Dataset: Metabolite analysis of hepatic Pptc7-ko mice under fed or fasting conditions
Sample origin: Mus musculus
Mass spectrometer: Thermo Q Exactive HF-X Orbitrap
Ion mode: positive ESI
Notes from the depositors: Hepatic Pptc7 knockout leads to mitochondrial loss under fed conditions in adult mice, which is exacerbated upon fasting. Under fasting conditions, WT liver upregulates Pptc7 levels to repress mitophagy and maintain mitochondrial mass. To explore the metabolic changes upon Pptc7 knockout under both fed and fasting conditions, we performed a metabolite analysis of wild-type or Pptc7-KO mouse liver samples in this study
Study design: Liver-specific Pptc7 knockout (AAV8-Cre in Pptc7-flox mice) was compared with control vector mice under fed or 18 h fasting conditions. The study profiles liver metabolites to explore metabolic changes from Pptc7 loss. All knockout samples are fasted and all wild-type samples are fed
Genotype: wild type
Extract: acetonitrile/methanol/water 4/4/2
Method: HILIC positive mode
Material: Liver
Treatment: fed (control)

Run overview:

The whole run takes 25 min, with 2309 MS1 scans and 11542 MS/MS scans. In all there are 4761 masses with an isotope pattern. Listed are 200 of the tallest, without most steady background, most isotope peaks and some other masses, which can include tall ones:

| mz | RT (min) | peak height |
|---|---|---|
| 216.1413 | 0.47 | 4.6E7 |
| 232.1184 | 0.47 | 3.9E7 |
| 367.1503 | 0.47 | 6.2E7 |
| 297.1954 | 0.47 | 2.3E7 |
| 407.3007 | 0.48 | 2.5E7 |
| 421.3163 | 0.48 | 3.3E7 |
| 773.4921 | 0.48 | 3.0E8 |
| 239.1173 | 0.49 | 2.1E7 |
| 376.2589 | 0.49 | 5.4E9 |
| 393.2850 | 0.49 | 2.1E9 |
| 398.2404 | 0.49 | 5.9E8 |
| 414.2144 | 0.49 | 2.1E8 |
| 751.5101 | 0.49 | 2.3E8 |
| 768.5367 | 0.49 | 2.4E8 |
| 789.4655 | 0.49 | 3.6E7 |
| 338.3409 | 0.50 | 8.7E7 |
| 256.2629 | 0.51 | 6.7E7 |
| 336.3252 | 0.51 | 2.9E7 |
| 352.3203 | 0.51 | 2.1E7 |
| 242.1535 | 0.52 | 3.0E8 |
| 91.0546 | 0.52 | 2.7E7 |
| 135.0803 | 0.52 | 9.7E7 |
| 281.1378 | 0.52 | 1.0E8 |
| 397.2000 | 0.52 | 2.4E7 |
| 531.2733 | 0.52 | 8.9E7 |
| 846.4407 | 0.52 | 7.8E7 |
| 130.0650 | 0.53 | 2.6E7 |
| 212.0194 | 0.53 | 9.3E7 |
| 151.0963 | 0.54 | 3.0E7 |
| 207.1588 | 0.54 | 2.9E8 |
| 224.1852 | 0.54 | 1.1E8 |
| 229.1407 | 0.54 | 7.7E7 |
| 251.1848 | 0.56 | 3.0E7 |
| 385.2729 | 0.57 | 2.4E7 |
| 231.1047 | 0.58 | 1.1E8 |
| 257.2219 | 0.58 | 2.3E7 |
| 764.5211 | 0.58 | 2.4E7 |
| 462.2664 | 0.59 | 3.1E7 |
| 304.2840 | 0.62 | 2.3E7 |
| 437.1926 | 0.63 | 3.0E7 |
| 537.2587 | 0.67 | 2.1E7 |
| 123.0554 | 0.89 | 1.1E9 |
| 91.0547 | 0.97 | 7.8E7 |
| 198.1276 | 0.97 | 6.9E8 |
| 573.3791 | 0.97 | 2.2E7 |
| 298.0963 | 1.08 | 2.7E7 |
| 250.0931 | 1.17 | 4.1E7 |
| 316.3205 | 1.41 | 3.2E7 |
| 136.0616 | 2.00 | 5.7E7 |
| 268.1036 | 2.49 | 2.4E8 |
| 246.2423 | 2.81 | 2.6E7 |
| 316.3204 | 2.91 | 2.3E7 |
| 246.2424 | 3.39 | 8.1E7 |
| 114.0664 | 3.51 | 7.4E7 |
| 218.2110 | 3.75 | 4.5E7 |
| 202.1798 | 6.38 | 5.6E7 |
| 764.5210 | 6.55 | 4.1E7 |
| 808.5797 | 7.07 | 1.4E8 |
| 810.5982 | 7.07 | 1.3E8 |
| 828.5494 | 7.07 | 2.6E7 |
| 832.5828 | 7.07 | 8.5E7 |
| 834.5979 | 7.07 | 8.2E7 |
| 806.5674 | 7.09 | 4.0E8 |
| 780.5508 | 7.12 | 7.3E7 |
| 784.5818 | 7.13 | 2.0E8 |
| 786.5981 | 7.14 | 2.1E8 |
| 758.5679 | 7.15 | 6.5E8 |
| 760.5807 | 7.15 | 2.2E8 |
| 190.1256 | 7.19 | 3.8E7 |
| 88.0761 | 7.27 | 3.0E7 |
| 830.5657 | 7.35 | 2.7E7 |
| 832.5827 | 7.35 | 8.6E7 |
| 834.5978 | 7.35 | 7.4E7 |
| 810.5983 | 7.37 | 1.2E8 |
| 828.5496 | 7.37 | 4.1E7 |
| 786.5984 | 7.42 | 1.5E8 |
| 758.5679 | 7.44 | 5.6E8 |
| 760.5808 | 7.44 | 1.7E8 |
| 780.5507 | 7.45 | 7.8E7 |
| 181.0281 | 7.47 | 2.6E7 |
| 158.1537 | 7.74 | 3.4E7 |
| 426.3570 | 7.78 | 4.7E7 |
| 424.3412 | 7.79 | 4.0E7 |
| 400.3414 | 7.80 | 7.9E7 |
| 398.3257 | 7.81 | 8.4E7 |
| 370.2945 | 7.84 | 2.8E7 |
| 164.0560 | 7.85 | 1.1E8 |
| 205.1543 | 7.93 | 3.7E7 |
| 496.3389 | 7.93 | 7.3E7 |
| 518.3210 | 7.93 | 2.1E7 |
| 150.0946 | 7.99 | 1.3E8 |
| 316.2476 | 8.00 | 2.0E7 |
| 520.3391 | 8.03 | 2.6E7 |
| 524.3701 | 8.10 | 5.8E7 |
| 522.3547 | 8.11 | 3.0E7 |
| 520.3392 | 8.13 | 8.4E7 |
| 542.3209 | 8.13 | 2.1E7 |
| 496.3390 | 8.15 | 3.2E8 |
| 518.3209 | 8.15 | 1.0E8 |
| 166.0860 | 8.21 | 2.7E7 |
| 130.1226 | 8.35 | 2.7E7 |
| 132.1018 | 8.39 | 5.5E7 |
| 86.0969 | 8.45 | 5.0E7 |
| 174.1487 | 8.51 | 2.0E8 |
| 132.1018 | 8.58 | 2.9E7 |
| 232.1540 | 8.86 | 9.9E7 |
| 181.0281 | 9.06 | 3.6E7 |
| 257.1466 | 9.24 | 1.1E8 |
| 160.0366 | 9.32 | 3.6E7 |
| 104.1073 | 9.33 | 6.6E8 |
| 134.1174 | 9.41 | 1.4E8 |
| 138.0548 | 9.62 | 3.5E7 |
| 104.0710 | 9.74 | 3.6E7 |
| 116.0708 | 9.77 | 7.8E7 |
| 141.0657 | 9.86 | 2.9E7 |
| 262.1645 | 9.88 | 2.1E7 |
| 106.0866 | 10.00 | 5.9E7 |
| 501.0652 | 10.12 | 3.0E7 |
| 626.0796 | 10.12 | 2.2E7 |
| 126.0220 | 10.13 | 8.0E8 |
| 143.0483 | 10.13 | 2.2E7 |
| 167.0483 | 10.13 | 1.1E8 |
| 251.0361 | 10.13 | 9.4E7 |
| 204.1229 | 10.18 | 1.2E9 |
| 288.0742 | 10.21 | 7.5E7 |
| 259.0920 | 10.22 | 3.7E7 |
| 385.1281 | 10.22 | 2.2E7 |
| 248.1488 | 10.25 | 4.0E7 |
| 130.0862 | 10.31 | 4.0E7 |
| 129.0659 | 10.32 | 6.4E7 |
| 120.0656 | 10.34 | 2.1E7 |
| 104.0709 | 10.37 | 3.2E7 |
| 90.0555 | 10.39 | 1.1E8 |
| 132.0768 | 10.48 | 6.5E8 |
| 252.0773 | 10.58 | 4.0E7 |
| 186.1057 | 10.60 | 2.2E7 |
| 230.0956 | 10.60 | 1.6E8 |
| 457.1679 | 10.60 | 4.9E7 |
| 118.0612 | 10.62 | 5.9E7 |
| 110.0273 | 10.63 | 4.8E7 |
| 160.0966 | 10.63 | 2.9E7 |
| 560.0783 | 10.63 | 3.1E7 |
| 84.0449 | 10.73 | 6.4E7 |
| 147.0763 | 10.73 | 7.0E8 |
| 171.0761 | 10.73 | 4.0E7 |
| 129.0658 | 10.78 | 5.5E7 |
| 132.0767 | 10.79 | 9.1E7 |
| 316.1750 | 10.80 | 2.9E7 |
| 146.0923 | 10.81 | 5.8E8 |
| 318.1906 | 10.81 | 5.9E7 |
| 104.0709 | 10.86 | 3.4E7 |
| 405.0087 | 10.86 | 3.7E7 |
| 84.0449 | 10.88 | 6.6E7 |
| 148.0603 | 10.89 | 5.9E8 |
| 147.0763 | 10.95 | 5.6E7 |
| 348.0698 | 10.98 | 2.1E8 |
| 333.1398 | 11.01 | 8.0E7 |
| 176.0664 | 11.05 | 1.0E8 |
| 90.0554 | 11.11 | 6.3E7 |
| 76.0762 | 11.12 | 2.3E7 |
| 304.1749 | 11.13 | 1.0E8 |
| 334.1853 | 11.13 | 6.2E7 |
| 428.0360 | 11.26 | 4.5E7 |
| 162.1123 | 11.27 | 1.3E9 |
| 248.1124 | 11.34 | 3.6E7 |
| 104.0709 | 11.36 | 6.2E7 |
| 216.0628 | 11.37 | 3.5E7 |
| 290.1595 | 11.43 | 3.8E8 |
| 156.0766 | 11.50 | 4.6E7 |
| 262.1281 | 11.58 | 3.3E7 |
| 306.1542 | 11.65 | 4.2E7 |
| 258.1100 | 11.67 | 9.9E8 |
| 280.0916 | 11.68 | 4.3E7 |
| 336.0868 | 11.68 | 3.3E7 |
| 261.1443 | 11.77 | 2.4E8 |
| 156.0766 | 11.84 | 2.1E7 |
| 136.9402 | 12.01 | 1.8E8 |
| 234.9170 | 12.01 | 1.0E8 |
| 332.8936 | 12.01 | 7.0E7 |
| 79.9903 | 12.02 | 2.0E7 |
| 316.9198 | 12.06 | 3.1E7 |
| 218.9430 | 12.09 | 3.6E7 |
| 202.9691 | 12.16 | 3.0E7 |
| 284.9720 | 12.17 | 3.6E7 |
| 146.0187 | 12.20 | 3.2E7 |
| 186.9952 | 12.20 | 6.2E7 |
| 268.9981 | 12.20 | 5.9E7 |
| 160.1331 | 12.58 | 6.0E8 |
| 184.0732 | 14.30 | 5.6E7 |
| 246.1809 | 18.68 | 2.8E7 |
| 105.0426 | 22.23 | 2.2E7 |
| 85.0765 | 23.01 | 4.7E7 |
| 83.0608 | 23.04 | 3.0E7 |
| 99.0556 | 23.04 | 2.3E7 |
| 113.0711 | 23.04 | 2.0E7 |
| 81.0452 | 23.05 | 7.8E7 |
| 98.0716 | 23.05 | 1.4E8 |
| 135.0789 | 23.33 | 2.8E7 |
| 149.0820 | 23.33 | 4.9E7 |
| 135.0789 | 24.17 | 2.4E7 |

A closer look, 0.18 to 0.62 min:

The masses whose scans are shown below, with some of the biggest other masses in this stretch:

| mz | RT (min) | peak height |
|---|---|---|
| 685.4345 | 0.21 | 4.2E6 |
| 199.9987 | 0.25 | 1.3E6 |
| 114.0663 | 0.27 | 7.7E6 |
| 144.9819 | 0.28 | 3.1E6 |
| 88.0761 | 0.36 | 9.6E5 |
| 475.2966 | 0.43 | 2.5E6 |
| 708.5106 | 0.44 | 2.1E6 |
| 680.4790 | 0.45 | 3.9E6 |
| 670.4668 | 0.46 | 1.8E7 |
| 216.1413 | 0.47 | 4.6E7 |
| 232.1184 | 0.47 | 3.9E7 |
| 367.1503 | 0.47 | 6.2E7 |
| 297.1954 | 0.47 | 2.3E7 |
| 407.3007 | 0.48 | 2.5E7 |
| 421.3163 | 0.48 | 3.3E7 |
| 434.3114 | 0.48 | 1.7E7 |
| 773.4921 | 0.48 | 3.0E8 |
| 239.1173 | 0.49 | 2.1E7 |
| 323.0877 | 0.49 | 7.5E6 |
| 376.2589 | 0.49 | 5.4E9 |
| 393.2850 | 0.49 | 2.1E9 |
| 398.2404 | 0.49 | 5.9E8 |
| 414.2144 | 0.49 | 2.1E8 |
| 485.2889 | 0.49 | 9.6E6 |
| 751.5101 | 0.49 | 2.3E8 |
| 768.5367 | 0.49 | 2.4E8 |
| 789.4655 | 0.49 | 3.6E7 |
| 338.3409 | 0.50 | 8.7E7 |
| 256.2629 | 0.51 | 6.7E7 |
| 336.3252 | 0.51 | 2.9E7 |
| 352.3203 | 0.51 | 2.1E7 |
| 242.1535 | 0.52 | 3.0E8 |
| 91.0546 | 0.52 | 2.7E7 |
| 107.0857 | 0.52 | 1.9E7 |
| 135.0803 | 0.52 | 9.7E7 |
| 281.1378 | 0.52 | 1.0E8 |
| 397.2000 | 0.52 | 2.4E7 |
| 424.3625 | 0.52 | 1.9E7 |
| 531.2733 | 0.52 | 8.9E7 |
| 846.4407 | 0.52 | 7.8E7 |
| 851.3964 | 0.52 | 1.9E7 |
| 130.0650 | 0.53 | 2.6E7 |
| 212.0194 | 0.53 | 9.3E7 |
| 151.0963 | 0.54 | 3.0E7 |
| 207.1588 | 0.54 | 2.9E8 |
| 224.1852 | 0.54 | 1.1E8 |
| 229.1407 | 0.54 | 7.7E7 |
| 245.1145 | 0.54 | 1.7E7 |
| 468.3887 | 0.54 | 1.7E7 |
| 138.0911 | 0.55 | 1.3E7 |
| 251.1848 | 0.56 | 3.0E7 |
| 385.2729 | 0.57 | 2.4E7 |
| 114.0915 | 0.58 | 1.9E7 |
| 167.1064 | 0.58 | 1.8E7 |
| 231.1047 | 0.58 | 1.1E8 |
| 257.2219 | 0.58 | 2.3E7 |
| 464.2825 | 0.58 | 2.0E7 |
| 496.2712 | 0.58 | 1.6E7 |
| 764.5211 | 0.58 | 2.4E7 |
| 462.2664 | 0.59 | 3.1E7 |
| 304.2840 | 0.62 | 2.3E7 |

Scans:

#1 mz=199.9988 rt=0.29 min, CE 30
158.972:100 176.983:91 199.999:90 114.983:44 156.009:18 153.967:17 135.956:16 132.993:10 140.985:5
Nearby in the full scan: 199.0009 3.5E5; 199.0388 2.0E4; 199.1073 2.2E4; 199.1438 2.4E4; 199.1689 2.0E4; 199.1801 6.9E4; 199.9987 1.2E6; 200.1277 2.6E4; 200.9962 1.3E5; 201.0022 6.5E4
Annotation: Reads as inorganic or metal-containing ion. (p = 0.80)

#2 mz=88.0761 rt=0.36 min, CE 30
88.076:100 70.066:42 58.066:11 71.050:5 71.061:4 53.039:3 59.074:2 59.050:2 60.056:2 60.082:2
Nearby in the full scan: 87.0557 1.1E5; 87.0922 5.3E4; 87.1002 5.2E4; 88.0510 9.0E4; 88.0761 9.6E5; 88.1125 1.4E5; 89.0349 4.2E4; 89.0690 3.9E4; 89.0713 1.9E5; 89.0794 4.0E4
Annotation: Losses from the precursor: NH3 to 71.050, H2O to 70.066, CH2O to 58.066. Fragment formulas: 71.050 C4H7O+, 70.066 C4H8N+, 58.066 C3H8N+, 53.039 C4H5+. C4H10NO+; most likely C4H9NO as [M+H]+. No structure assigned. (p = 0.80).
Structure candidates for C4H9NO [M+H]+, most likely first: 2-methylazetidin-2-ol, CC1(O)CCN1 (4%); 3-aminobut-3-en-2-ol, C=C(N)C(C)O (4%); 1-imino-2-methylpropan-2-ol, CC(C)(O)C=N (3%); other (89%)

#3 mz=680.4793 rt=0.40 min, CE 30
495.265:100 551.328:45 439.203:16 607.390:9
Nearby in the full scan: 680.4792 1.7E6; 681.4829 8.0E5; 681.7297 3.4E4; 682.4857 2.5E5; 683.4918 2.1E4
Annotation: Tentatively Tris(2,4-di-tert-butylphenyl)phosphate, CC(C)(C)c1ccc(OP(=O)(Oc2ccc(C(C)(C)C)cc2C(C)(C)C)Oc2ccc(C(C)(C)C)cc2C(C)(C)C)c(C(C)(C)C)c1 or a related isomer (C42H63O4P, [M+NH4]+). (p = 0.63).
Structure candidates for C42H63O4P [M+NH4]+, most likely first: Tris(2,4-di-tert-butylphenyl)phosphate, CC(C)(C)c1ccc(OP(=O)(Oc2ccc(C(C)(C)C)cc2C(C)(C)C)Oc2ccc(C(C)(C)C)cc2C(C)(C)C)c(C(C)(C)C)c1 (32%); other (68%)

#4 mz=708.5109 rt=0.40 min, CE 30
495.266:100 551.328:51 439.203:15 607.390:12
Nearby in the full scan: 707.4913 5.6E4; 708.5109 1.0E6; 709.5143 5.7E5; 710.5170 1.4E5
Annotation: Formula candidates: C44H71NO4P+, score 0.15.

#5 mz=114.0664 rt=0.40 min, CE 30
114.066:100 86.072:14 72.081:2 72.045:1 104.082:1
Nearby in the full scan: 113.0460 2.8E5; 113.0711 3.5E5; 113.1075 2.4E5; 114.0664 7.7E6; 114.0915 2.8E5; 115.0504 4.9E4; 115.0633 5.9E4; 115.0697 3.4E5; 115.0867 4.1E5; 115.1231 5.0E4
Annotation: Losses from the precursor: CO to 86.072. Fragments: 86.072 C3H8N3+, 72.045 C3H6NO+. Tentatively Creatinine, CN1CC(=O)NC1=N or a related isomer (C4H7N3O, [M+H]+). (p = 0.53).
Structure candidates, most likely first: Creatinine, CN1CC(=O)NC1=N as [M+H]+ (27%); Creatine, CN(CC(=O)O)C(=N)N as [M+H-H2O]+ (7%); other (66%)

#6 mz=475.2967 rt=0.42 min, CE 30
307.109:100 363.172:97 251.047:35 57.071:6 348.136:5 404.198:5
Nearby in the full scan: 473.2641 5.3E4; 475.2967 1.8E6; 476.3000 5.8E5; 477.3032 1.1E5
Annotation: Fragment formulas: 363.172 C20H28O4P+, 307.109 C16H20O4P+. Tentatively bis(2,4-ditert-butylphenyl) hydrogen phosphate, CC(C)(C)c1ccc(OP(=O)(O)Oc2ccc(C(C)(C)C)cc2C(C)(C)C)c(C(C)(C)C)c1 (C28H43O4P, [M+H]+). (p = 0.59). Likely class: Organic phosphoric acids and derivatives.
Structure candidates for C28H43O4P [M+H]+, most likely first: bis(2,4-ditert-butylphenyl) hydrogen phosphate, CC(C)(C)c1ccc(OP(=O)(O)Oc2ccc(C(C)(C)C)cc2C(C)(C)C)c(C(C)(C)C)c1 (59%); other (41%)

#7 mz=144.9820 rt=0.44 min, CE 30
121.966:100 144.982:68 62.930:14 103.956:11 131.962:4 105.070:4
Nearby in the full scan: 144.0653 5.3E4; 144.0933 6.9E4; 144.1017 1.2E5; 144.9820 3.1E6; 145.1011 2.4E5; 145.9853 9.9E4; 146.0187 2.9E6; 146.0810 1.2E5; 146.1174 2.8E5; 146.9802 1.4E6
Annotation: Reads as inorganic or metal-containing ion. This scan alone may not settle the call. (p = 0.78)

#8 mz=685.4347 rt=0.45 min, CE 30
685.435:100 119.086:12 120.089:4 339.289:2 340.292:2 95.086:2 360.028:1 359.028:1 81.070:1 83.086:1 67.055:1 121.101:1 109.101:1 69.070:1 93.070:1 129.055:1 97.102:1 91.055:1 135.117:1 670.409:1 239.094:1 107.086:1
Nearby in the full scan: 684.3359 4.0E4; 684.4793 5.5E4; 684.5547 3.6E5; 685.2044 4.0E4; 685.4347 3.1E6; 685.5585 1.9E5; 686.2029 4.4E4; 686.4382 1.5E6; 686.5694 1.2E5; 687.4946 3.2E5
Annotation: Likely Tris(2,4-di-tert-butylphenyl)phosphate, CC(C)(C)c1ccc(OP(=O)(Oc2ccc(C(C)(C)C)cc2C(C)(C)C)Oc2ccc(C(C)(C)C)cc2C(C)(C)C)c(C(C)(C)C)c1 (C42H63O4P, [M+Na]+). This ion alone may not settle the call. (p = 0.74)

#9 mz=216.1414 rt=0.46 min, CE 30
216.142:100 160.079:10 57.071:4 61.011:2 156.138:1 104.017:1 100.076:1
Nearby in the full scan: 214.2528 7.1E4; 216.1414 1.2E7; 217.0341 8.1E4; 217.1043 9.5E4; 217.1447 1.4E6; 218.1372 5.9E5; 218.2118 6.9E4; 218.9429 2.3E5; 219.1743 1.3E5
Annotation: Fragments: 160.079 C7H14NOS+, 156.138 C9H18NO+, 61.011 C2H5S+, 57.071 C4H9+. The ion is C11H22NOS+. (p = 0.99)

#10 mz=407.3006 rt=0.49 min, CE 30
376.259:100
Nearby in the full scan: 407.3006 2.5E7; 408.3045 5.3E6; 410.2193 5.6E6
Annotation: Level 4: C22H38N4O3 | [M+H]+.

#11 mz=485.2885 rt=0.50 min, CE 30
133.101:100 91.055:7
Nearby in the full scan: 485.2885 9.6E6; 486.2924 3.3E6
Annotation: Fragment formulas: 133.101 C10H13+, 91.055 C7H7+. [M+H]+ of C29H40O6; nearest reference CCCc1ccc(C2OC(C(O)CO)C3OC(c4ccc(CCC)cc4)OC(CCC)C3O2)cc1, or a close isomer. Class: Benzenoids > Benzene and substituted derivatives.

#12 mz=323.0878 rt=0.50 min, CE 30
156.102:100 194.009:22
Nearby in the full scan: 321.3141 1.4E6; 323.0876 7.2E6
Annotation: Formula candidates: C15H19N2O2S2+, score 0.58. The first would be C15H18N2O2S2 as [M+H]+. Assuming C15H19N2O2S2+: assigned ions: 194.009 C9H8NS2+, 156.102 C8H14NO2+.

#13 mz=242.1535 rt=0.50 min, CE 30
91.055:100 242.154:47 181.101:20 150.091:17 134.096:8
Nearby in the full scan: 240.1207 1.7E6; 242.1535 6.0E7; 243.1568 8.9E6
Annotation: Fragment formulas: 181.101 C14H13+, 150.091 C9H12NO+, 91.055 C7H7+. The ion is C16H20NO+. (p = 1.00) Likely class: Benzene and substituted derivatives.

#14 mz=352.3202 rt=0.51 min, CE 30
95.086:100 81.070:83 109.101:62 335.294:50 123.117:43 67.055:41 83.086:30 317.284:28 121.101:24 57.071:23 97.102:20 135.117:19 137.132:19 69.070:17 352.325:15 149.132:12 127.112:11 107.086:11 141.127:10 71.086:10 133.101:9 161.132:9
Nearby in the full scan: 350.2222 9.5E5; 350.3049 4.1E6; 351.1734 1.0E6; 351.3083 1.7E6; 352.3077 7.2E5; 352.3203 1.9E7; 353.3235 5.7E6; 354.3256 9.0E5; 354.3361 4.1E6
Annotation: Peaks explained: 95.086 C7H11+, 81.070 C6H9+. The ion is C22H42NO2+. (p = 1.00)

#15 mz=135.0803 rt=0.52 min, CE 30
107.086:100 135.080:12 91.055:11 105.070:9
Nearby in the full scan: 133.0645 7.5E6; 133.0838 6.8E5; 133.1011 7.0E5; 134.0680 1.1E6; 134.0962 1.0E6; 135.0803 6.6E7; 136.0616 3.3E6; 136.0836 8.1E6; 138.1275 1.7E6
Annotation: Fragment formulas: 107.086 C8H11+, 105.070 C8H9+, 91.055 C7H7+. The ion is C9H11O+. (p = 1.00) Likely class: Benzene and substituted derivatives.

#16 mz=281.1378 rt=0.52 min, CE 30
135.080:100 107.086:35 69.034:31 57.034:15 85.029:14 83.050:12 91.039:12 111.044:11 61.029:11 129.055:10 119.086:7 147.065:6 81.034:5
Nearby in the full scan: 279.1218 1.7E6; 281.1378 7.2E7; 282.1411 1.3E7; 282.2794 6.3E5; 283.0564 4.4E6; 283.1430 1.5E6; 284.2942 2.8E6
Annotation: Fragment formulas: 135.080 C9H11O+, 107.086 C8H11+, 69.034 C4H5O+, 57.034 C3H5O+. The ion is C15H21O5+. (p = 1.00).
Structure candidates for C15H22O6 [M+H-H2O]+, most likely first: Cc1ccc(C2OC(CO)C(O)C(C(O)CO)O2)cc1C (27%); Cc1ccc(C2OCC(O)C(C(O)C(O)CO)O2)cc1C (9%); Cc1ccc(C2OCC(O)C(C(O)C(O)CO)O2)c(C)c1 (7%); other (57%)

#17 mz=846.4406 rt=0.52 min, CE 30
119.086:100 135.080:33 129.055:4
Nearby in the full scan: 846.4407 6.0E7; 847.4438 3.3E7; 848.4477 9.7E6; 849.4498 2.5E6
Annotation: Tentatively Dimethyldibenzylidene sorbitol, Cc1ccc(C2OC3COC(c4ccc(C)c(C)c4)OC3C(C(O)CO)O2)cc1C or a related isomer (C24H30O6, [2M+NH4]+). This ion alone may not settle the call. (p = 0.50)

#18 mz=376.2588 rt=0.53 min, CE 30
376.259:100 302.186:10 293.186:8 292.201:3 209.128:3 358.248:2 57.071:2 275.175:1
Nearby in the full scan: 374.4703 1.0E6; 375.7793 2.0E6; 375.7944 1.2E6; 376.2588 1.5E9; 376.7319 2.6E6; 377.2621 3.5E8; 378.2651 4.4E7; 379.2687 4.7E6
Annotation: Peaks explained: 358.248 C21H32N3O2+, 302.186 C17H24N3O2+, 293.186 C16H25N2O3+, 292.201 C16H26N3O2+, 209.128 C11H17N2O2+, 57.071 C4H9+. The ion is C21H34N3O3+. (p = 0.93) Likely class: Benzene and substituted derivatives.

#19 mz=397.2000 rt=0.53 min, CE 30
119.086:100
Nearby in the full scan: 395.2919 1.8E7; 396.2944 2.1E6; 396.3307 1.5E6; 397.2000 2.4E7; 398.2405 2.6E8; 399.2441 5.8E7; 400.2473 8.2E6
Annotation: Appears at about the same time as scan 17, and the two masses fit one molecule, C24H30O6, as [2M+NH4]+ there and [M+H-H2O]+ here. So this ion is probably C24H29O5+.

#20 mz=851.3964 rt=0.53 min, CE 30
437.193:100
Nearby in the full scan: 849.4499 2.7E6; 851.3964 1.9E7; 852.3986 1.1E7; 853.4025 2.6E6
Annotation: Comes out with scan 17, and the two masses fit one molecule, C24H30O6, as [2M+NH4]+ there and [2M+Na]+ here. The ion is then C48H60NaO12+.

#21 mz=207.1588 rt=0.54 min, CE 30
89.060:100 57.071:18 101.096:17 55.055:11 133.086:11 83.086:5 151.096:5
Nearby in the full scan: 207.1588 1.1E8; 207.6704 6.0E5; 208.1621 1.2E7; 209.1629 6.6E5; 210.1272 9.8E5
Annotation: The ion is C10H23O4+. (p = 1.00) Likely class: Organooxygen compounds.

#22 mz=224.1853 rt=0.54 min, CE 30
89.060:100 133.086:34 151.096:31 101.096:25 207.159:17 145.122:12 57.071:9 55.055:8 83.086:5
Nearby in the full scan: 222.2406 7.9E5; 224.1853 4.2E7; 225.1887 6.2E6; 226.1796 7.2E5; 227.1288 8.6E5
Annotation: Comes out with scan 21, and together they fit one molecule, C10H22O4, as [M+H]+ there and [M+NH4]+ here. Peaks explained: 207.159 C10H23O4+, 151.096 C6H15O4+, 145.122 C8H17O2+, 101.096 C6H13O+, 89.060 C4H9O2+, 57.071 C4H9+. [M+NH4]+ of C10H22O4: Triethylene glycol monobutyl ether, CCCCOCCOCCOCCO. (p = 0.99).
Structure candidates for C10H22O4 [M+NH4]+, most likely first: Triethylene glycol monobutyl ether, CCCCOCCOCCOCCO (99%); other (1%)

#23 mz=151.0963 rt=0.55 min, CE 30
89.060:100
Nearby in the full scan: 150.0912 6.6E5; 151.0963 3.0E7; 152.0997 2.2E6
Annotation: Comes out with scan 22, whose fragments include this mass, so it may be a piece formed before the scan. Without that clue: The ion is C6H15O4+. May be an in-source fragment. (p = 1.00)

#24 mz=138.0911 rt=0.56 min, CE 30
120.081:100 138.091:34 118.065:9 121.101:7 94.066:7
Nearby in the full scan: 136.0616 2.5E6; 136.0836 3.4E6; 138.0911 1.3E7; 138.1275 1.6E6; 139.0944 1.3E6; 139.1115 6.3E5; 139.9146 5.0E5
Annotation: Losses from the precursor: H2O to 120.081. Assigned product ions: 120.081 C8H10N+, 94.066 C6H8N+. Likely 2-Anilinoethanol, OCCNc1ccccc1 (C8H11NO, [M+H]+). (p = 0.78). Likely class: Organonitrogen compounds.
Structure candidates for C8H11NO [M+H]+, most likely first: 2-Anilinoethanol, OCCNc1ccccc1 (78%); other (22%)

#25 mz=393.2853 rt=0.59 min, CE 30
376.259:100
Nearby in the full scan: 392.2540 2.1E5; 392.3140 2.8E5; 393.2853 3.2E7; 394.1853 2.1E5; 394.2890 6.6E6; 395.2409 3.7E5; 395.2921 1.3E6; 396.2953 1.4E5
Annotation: Appears at about the same time as scan 18, and the two masses fit one molecule, C21H33N3O3, as [M+H]+ there and [M+NH4]+ here. Losses from the precursor: NH3 to 376.259. Tentatively CC(C)(C)C(=O)Nc1cc(NC(=O)C(C)(C)C)cc(NC(=O)C(C)(C)C)c1 (C21H33N3O3, [M+NH4]+). This ion alone may not settle the call. (p = 0.68)

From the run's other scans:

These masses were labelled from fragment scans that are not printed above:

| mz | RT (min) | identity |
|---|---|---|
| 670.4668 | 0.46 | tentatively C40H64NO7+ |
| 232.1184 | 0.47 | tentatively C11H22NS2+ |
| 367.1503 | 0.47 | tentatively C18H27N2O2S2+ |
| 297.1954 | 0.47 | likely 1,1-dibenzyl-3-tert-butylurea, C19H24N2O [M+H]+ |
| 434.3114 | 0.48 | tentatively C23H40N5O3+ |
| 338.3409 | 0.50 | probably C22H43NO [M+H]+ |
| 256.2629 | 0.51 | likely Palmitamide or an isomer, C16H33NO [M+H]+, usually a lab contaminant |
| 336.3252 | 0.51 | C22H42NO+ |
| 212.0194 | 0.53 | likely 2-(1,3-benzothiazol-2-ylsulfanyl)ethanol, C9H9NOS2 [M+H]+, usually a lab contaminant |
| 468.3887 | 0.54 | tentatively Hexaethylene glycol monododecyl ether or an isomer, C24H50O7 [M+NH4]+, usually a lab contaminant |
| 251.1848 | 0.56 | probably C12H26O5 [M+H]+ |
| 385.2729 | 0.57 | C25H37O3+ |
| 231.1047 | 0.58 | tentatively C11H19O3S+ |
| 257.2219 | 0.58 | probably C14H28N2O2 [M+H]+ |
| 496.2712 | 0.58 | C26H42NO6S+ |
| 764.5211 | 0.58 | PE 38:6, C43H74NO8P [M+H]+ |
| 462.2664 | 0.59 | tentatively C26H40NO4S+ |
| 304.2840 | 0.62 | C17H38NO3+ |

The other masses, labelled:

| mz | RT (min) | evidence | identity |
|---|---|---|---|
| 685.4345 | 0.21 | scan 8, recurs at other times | likely Tris(2,4-di-tert-butylphenyl)phosphate, C42H63O4P [M+Na]+, usually a lab contaminant (perhaps background, or a peak's tail) |
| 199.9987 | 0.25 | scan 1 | probably an inorganic or metal-containing ion |
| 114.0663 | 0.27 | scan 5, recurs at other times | tentatively Creatinine or an isomer, C4H7N3O [M+H]+ (perhaps background, or a peak's tail) |
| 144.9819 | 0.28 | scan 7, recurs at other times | probably an inorganic or metal-containing ion (perhaps background, or a peak's tail) |
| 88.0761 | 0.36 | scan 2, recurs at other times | probably C4H9NO [M+H]+ (perhaps background, or a peak's tail) |
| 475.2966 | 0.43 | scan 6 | tentatively bis(2,4-ditert-butylphenyl) hydrogen phosphate, C28H43O4P [M+H]+, usually a lab contaminant |
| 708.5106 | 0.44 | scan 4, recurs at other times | unknown (perhaps background, or a peak's tail) |
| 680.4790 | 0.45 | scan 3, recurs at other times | tentatively Tris(2,4-di-tert-butylphenyl)phosphate or an isomer, C42H63O4P [M+NH4]+, usually a lab contaminant (perhaps background, or a peak's tail) |
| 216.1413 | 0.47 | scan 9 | C11H22NOS+ |
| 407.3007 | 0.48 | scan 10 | probably C22H38N4O3 [M+H]+ |
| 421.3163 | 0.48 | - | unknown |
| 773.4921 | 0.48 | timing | probably [2M+Na]+ of the molecule that gives 393.2850 (C21H33N3O3), usually a lab contaminant |
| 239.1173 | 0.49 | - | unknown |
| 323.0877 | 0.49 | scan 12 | unknown |
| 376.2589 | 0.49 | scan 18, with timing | probably [M+H]+ of the molecule that gives 393.2850 (C21H33N3O3), usually a lab contaminant |
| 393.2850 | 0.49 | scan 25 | tentatively CC(C)(C)C(=O)Nc1cc(NC(=O)C(C)(C)C)cc(NC(=O)C(C)(C)C)c1, C21H33N3O3 [M+NH4]+, usually a lab contaminant |
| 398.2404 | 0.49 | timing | probably [M+Na]+ of the molecule that gives 393.2850 (C21H33N3O3), usually a lab contaminant |
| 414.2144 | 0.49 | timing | probably [M+K]+ of the molecule that gives 393.2850 (C21H33N3O3), usually a lab contaminant |
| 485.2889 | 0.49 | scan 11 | tentatively CCCc1ccc(C2OC(C(O)CO)C3OC(c4ccc(CCC)cc4)OC(CCC)C3O2)cc1 or an isomer, C29H40O6 [M+H]+ |
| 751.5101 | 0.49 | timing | probably [2M+H]+ of the molecule that gives 393.2850 (C21H33N3O3), usually a lab contaminant |
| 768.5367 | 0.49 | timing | probably [2M+NH4]+ of the molecule that gives 393.2850 (C21H33N3O3), usually a lab contaminant |
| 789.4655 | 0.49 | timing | probably [2M+K]+ of the molecule that gives 393.2850 (C21H33N3O3), usually a lab contaminant |
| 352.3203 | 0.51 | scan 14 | C22H42NO2+ |
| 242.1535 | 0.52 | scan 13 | C16H20NO+ |
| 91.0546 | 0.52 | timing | probably an in-source fragment of the molecule that gives 242.1535 (C16H20NO+) |
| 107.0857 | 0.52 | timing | probably an in-source fragment of the molecule that gives 281.1378 (C15H21O5+) |
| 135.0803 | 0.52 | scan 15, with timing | C9H11O+, probably an in-source fragment of the molecule that gives 846.4407 (tentatively Dimethyldibenzylidene sorbitol or an isomer) |
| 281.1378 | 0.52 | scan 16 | C15H21O5+ |
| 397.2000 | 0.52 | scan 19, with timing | probably [M+H-H2O]+ of the molecule that gives 846.4407 (tentatively Dimethyldibenzylidene sorbitol or an isomer) |
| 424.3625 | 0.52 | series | likely an ethoxylated polymer, in a series 44.026 Da apart in neutral mass |
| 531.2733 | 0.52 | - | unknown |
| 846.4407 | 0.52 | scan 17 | tentatively Dimethyldibenzylidene sorbitol or an isomer, C24H30O6 [2M+NH4]+ |
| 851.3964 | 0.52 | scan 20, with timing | probably [2M+Na]+ of the molecule that gives 846.4407 (tentatively Dimethyldibenzylidene sorbitol or an isomer) |
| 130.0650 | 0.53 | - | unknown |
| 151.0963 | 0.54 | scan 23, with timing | C6H15O4+, probably an in-source fragment of the molecule that gives 224.1852 (Triethylene glycol monobutyl ether), usually a lab contaminant |
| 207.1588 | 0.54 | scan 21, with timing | probably [M+H]+ of the molecule that gives 224.1852 (Triethylene glycol monobutyl ether), usually a lab contaminant |
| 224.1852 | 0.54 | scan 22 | Triethylene glycol monobutyl ether, C10H22O4 [M+NH4]+, usually a lab contaminant |
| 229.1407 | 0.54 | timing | probably [M+Na]+ of the molecule that gives 224.1852 (Triethylene glycol monobutyl ether), usually a lab contaminant |
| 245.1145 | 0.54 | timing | probably [M+K]+ of the molecule that gives 224.1852 (Triethylene glycol monobutyl ether), usually a lab contaminant |
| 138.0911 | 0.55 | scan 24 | likely 2-Anilinoethanol, C8H11NO [M+H]+ |
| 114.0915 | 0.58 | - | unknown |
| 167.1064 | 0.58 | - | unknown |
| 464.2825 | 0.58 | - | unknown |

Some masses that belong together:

- At 0.49 min, 8 masses probably come from one molecule, tentatively CC(C)(C)C(=O)Nc1cc(NC(=O)C(C)(C)C)cc(NC(=O)C(C)(C)C)c1 (C21H33N3O3), usually a lab contaminant: 393.2850 [M+NH4]+, 376.2589 [M+H]+, 398.2404 [M+Na]+, 414.2144 [M+K]+, 751.5101 [2M+H]+, 773.4921 [2M+Na]+, 768.5367 [2M+NH4]+ and 789.4655 [2M+K]+.
- At 0.52 min, 4 masses probably come from one molecule, tentatively Dimethyldibenzylidene sorbitol or an isomer (C24H30O6): 846.4407 [2M+NH4]+, 397.2000 [M+H-H2O]+, 851.3964 [2M+Na]+ and 135.0803 fragment.
- At 0.54 min, 5 masses probably come from one molecule, Triethylene glycol monobutyl ether (C10H22O4), usually a lab contaminant: 224.1852 [M+NH4]+, 207.1588 [M+H]+, 229.1407 [M+Na]+, 245.1145 [M+K]+ and 151.0963 fragment.